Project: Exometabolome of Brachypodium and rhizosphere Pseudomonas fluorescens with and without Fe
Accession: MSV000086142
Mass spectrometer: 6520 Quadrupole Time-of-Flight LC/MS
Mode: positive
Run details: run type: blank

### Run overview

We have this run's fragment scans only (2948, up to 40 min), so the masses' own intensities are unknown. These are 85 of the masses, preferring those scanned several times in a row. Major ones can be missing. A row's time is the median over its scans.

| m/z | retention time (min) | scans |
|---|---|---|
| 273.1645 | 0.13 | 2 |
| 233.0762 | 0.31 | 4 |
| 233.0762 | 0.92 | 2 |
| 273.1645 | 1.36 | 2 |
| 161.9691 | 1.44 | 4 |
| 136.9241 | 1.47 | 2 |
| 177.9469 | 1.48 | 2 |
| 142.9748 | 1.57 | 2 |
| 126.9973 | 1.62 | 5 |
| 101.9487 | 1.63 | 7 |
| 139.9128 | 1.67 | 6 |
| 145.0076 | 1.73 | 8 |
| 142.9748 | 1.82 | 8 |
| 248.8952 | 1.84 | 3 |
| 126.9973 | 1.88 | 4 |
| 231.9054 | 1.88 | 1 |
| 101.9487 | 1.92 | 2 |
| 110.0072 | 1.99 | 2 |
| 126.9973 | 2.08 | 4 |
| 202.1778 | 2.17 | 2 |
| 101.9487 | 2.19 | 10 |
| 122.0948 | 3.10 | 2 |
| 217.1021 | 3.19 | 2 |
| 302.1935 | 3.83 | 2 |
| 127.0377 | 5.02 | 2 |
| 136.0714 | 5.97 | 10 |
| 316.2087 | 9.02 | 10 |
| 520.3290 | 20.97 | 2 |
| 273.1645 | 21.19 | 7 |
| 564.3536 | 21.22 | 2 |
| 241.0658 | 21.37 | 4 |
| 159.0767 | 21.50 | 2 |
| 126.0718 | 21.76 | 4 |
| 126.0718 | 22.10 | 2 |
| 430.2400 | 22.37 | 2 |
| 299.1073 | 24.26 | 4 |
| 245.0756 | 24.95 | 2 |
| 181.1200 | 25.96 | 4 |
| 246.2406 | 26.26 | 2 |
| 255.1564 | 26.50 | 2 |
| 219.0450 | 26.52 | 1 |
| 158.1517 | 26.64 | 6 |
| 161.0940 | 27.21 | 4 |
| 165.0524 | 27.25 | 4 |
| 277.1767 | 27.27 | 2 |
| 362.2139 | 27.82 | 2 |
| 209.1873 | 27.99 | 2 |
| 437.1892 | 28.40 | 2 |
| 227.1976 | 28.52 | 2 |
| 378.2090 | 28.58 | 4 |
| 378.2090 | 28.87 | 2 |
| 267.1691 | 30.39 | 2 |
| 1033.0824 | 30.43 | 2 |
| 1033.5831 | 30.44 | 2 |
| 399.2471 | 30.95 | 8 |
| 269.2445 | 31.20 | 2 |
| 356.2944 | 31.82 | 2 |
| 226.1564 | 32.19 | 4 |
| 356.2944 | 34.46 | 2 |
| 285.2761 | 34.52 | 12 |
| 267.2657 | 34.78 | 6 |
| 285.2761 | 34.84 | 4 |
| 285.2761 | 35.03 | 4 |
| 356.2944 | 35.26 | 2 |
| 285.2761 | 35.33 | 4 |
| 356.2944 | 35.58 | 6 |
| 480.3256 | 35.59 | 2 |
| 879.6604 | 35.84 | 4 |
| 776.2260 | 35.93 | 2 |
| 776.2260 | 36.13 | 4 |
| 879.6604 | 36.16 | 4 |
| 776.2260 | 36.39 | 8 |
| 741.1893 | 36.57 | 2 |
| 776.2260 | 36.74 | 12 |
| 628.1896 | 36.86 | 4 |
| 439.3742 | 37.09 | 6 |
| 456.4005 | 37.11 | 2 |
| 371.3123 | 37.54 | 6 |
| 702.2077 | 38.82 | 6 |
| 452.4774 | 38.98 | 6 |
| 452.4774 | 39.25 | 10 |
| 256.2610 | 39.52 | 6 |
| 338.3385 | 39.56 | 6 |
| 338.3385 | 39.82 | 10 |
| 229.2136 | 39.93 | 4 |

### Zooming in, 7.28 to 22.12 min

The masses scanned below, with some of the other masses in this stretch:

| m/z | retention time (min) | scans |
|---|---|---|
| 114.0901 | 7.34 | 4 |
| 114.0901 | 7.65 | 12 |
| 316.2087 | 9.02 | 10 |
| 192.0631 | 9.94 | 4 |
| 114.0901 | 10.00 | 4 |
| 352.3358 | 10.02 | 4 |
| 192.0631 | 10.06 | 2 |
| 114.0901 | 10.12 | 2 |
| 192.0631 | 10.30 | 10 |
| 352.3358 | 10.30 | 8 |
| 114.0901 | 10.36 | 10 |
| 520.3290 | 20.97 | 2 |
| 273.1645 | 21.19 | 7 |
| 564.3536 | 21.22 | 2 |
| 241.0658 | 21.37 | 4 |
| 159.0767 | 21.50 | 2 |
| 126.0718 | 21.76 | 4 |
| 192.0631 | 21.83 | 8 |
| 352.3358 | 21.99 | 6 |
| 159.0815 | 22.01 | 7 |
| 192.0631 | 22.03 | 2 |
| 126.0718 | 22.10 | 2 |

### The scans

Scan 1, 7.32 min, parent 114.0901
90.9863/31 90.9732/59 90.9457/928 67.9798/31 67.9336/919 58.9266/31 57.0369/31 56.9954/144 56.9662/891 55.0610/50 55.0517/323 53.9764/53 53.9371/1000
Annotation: Best ion formula, uncertain: C6H12NO+. A better scan would help confirm this. Some main peaks are unassigned, so the spectrum may be mixed.

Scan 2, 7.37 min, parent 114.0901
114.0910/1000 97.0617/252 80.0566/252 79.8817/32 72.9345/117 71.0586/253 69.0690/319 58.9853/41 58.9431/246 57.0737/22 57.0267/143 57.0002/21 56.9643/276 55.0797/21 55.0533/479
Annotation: Ion formula C6H12NO+; adduct and structure open.

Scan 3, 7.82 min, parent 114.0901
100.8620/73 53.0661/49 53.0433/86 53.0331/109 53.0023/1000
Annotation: Ion formula C6H12NO+; adduct and structure open.
Peaks: 53.0023 C3HO+

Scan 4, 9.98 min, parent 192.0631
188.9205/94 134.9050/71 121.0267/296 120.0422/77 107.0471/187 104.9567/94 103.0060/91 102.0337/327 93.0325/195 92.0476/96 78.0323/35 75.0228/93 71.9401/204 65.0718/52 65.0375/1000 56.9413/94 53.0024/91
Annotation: Ion C10H10NO3+, likely [M+H]+ of C10H9NO3; structure open. A better scan would help confirm this.
Peaks: 121.0267 C7H5O2+ (C3H5NO lost); 102.0337 C7H4N+ (C3H6O3 lost); 93.0325 C6H5O+ (C4H5NO2 lost); 65.0375 C5H5+; 53.0024 C3HO+

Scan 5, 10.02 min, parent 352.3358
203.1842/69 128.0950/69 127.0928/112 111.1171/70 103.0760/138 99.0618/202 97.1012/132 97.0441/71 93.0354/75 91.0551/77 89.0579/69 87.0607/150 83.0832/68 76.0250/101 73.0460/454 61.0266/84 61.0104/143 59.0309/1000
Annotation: Low-mass fragments fit 97.1012 C7H13+, 89.0579 C4H9O2+. No confident formula. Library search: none.

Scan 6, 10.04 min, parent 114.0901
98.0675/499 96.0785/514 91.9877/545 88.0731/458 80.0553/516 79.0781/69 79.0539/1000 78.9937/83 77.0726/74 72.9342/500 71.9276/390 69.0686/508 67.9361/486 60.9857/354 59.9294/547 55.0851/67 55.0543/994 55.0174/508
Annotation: Ion formula C6H12NO+; adduct and structure open. Some main peaks are unassigned, so the spectrum may be mixed.

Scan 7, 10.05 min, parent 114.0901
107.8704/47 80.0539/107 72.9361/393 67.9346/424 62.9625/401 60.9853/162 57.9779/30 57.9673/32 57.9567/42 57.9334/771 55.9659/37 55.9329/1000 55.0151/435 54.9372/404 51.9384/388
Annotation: Best ion formula, uncertain: C6H12NO+. A better scan would help confirm this. Some main peaks are unassigned, so the spectrum may be mixed.

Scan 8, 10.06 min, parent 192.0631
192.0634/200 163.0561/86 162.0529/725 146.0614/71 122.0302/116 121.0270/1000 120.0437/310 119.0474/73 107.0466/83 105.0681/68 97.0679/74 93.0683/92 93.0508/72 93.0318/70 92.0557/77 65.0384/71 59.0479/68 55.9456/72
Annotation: Best ion formula, uncertain: C10H10NO3+.
Peaks: 192.0634 precursor; 162.0529 C9H8NO2+ (CH2O lost); 121.0270 C7H5O2+ (C3H5NO lost); 120.0437 C7H6NO+ (C3H4O2 lost); 119.0474 C8H7O+ (C2H3NO2 lost); 105.0681 C8H9+ (C2HNO3 lost); 93.0683 C7H9+ (C3HNO3 lost); 93.0318 C6H5O+ (C4H5NO2 lost); 65.0384 C5H5+

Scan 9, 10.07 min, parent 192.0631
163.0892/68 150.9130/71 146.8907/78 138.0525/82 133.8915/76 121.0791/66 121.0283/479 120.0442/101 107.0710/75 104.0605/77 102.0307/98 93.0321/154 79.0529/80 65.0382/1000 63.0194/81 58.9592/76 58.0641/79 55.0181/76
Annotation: Best ion formula, uncertain: C10H10NO3+. A better scan would help confirm this.
Peaks: 121.0283 C7H5O2+ (C3H5NO lost); 120.0442 C7H6NO+ (C3H4O2 lost); 93.0321 C6H5O+ (C4H5NO2 lost); 79.0529 C6H7+; 65.0382 C5H5+; 55.0181 C3H3O+

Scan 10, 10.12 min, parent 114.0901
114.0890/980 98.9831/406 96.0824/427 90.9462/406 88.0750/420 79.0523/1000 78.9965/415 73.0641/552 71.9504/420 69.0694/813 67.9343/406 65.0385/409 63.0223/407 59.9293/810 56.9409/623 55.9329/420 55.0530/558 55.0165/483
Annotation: Ion formula C6H12NO+; adduct and structure open.

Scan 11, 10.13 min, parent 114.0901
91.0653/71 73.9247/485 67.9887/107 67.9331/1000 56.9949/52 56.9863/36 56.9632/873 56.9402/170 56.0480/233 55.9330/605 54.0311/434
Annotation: Best ion formula, uncertain: C6H12NO+. A better scan would help confirm this. Some main peaks are unassigned, so the spectrum may be mixed.

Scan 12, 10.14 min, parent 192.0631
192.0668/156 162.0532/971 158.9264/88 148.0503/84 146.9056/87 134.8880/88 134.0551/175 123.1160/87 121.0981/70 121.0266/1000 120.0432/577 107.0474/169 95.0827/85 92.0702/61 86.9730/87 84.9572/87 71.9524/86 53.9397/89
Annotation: Best ion formula, uncertain: C10H10NO3+.
Peaks: 162.0532 C9H8NO2+ (CH2O lost); 121.0266 C7H5O2+ (C3H5NO lost); 120.0432 C7H6NO+ (C3H4O2 lost); 107.0474 C7H7O+ (C3H3NO2 lost)

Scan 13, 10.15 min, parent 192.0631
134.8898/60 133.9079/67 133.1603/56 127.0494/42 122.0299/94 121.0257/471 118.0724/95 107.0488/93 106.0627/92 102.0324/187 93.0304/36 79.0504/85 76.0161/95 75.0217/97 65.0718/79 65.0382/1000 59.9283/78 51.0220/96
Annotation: Ion C10H10NO3+, likely [M+H]+ of C10H9NO3; structure open. A better scan would help confirm this.
Peaks: 107.0488 C7H7O+ (C3H3NO2 lost); 102.0324 C7H4N+ (C3H6O3 lost); 65.0382 C5H5+; 51.0220 C4H3+

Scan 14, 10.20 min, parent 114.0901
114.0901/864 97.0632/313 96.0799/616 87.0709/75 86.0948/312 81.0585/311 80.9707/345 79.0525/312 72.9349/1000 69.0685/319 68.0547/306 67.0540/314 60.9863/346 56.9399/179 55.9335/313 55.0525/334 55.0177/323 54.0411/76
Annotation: Ion C6H12NO+, likely [M+H]+ of C6H11NO; structure open.

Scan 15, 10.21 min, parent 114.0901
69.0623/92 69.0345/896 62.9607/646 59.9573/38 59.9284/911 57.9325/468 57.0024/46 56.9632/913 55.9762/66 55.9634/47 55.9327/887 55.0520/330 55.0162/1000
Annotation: Best ion formula, uncertain: C6H12NO+. Some main peaks are unassigned, so the spectrum may be mixed.

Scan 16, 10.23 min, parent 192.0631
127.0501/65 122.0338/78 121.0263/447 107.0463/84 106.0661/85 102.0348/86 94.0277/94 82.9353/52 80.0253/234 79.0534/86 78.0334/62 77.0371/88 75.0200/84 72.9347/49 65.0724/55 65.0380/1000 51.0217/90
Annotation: Best ion formula, uncertain: C10H10NO3+. A better scan would help confirm this.
Peaks: 121.0263 C7H5O2+ (C3H5NO lost); 94.0277 C5H4NO+ (C5H6O2 lost); 80.0253 C5H4O+•; 79.0534 C6H7+; 78.0334 C5H4N+; 77.0371 C6H5+; 65.0380 C5H5+; 51.0217 C4H3+

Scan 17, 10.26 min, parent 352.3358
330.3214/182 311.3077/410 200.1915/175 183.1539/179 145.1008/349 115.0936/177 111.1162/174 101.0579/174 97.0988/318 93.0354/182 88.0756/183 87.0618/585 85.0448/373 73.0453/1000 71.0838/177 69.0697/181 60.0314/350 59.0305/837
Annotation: Low-mass fragments fit 145.1008 C11H13+, 111.1162 C8H15+, 88.0756 C4H10NO+, 69.0697 C5H9+. No confident formula. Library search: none.

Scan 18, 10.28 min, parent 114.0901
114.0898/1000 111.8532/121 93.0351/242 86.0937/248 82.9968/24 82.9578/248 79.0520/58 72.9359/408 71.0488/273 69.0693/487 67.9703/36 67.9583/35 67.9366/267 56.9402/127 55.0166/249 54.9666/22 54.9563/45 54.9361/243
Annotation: Best ion formula, uncertain: C6H12NO+.

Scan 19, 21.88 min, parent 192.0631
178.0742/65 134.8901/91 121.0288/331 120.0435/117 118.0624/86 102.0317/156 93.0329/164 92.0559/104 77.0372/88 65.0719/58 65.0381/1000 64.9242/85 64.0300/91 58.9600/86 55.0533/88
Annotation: Best ion formula, uncertain: C10H10NO3+. The call may need more than this one scan.
Peaks: 120.0435 C7H6NO+ (C3H4O2 lost); 93.0329 C6H5O+ (C4H5NO2 lost); 77.0372 C6H5+; 65.0381 C5H5+; 55.0533 C4H7+

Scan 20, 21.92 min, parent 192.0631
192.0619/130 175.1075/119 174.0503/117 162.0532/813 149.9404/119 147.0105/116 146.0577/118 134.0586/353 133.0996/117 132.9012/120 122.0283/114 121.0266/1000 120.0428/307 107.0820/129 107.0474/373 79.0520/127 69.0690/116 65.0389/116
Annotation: Best ion formula, uncertain: C10H10NO3+. A better scan would help confirm this.
Peaks: 192.0619 precursor; 162.0532 C9H8NO2+ (CH2O lost); 134.0586 C8H8NO+ (C2H2O2 lost); 121.0266 C7H5O2+ (C3H5NO lost); 120.0428 C7H6NO+ (C3H4O2 lost); 107.0474 C7H7O+ (C3H3NO2 lost); 65.0389 C5H5+

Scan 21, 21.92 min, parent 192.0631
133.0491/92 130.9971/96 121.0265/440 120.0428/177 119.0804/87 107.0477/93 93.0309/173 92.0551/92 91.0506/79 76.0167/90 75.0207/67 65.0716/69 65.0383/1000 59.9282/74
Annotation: Best ion formula, uncertain: C10H10NO3+. A better scan would help confirm this.
Peaks: 121.0265 C7H5O2+ (C3H5NO lost); 120.0428 C7H6NO+ (C3H4O2 lost); 107.0477 C7H7O+ (C3H3NO2 lost); 65.0383 C5H5+

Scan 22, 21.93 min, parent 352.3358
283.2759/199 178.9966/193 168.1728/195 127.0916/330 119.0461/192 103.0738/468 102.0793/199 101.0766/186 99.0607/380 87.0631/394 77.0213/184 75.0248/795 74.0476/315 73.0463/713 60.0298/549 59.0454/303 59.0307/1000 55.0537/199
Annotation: Low-mass fragments fit 55.0537 C4H7+. No confident formula. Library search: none.

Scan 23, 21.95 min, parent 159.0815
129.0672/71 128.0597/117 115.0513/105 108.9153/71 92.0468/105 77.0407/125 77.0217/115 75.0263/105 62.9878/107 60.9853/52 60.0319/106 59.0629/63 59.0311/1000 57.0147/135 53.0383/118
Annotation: Low-mass fragments fit 53.0383 C4H5+. No confident formula. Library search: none.

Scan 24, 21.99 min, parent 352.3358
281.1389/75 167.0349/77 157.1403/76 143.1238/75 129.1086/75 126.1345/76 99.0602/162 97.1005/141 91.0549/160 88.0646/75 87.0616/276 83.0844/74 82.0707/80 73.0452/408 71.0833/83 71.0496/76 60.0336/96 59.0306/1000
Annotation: Low-mass fragments fit 97.1005 C7H13+, 83.0844 C6H11+, 71.0496 C4H7O+. No confident formula. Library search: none.

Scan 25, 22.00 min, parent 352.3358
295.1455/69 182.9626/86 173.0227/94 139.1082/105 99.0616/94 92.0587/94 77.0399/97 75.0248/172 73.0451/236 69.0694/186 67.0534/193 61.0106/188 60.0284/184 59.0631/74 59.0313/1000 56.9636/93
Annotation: Low-mass fragments fit 69.0694 C5H9+, 67.0534 C5H7+. No confident formula. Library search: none.

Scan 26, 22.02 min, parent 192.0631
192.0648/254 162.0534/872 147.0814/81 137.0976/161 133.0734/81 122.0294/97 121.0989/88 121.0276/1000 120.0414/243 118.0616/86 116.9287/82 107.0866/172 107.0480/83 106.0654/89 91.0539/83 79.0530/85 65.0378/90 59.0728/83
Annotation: Ion C10H10NO3+, likely [M+H]+ of C10H9NO3; structure open. A better scan would help confirm this.
Peaks: 192.0648 precursor; 162.0534 C9H8NO2+ (CH2O lost); 121.0276 C7H5O2+ (C3H5NO lost); 107.0480 C7H7O+ (C3H3NO2 lost); 91.0539 C7H7+; 79.0530 C6H7+; 65.0378 C5H5+

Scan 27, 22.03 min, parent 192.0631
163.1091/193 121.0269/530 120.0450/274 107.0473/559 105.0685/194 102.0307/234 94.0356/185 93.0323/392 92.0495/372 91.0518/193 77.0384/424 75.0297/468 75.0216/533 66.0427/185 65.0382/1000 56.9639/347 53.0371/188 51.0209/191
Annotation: Best ion formula, uncertain: C10H10NO3+. A better scan would help confirm this.
Peaks: 121.0269 C7H5O2+ (C3H5NO lost); 107.0473 C7H7O+ (C3H3NO2 lost); 105.0685 C8H9+ (C2HNO3 lost); 93.0323 C6H5O+ (C4H5NO2 lost); 92.0495 C6H6N+; 77.0384 C6H5+; 65.0382 C5H5+; 53.0371 C4H5+

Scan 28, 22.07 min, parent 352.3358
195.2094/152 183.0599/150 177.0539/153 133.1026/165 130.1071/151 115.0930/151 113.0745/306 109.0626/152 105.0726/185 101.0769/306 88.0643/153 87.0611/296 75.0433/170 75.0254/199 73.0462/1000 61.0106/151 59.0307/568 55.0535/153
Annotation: Low-mass fragments fit 75.0433 C3H7O2+, 55.0535 C4H7+. No confident formula. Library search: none.

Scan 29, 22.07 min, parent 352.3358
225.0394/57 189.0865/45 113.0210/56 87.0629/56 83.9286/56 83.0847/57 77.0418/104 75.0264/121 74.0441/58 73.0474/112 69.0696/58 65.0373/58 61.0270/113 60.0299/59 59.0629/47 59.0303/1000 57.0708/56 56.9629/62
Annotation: Low-mass fragments fit 83.0847 C6H11+, 69.0696 C5H9+, 65.0373 C5H5+, 61.0270 C2H5O2+. No confident formula. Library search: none.

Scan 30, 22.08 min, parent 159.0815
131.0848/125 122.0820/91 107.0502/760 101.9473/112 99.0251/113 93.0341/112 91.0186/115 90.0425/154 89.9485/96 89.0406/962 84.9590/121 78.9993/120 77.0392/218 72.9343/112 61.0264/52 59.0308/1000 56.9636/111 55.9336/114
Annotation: Neutral losses: C5H8 to 91.0186. Low-mass fragments fit 131.0848 C10H11+. No confident formula. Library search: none.

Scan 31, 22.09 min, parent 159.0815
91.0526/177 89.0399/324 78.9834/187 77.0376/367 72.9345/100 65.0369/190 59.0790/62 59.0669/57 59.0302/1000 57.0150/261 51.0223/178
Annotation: Low-mass fragments fit 51.0223 C4H3+. No confident formula. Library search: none.

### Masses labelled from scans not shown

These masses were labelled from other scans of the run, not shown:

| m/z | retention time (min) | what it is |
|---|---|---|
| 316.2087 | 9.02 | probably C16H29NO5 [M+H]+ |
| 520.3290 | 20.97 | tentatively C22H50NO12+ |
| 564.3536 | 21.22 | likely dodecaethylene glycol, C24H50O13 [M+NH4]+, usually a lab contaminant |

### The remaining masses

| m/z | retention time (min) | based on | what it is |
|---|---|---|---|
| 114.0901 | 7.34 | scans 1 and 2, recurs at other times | tentatively C6H12NO+ (the spectrum may be mixed) (perhaps background, or a peak's tail) |
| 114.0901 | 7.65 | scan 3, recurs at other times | C6H12NO+ (perhaps background, or a peak's tail) |
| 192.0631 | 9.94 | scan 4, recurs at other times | probably C10H9NO3 [M+H]+ (perhaps background, or a peak's tail) |
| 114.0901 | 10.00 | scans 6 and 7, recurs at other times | probably C6H12NO+ (the spectrum may be mixed) (perhaps background, or a peak's tail) |
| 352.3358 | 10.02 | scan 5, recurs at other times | unassigned (perhaps background, or a peak's tail) |
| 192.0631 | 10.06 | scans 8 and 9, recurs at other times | tentatively C10H10NO3+ (perhaps background, or a peak's tail) |
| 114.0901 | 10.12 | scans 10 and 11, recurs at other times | probably C6H12NO+ (perhaps background, or a peak's tail) |
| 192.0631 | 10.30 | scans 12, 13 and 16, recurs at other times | probably C10H9NO3 [M+H]+ (perhaps background, or a peak's tail) |
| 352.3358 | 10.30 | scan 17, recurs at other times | unassigned (perhaps background, or a peak's tail) |
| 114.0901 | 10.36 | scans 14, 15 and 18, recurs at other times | probably C6H11NO [M+H]+ (perhaps background, or a peak's tail) |
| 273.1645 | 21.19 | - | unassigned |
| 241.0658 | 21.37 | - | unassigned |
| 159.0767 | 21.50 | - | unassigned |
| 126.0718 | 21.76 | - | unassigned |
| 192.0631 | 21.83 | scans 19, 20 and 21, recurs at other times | tentatively C10H10NO3+ (perhaps background, or a peak's tail) |
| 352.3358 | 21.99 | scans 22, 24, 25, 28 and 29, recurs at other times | unassigned (perhaps background, or a peak's tail) |
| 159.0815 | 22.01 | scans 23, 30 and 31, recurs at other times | unassigned (perhaps background, or a peak's tail) |
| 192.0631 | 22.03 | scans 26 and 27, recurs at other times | probably C10H9NO3 [M+H]+ (perhaps background, or a peak's tail) |
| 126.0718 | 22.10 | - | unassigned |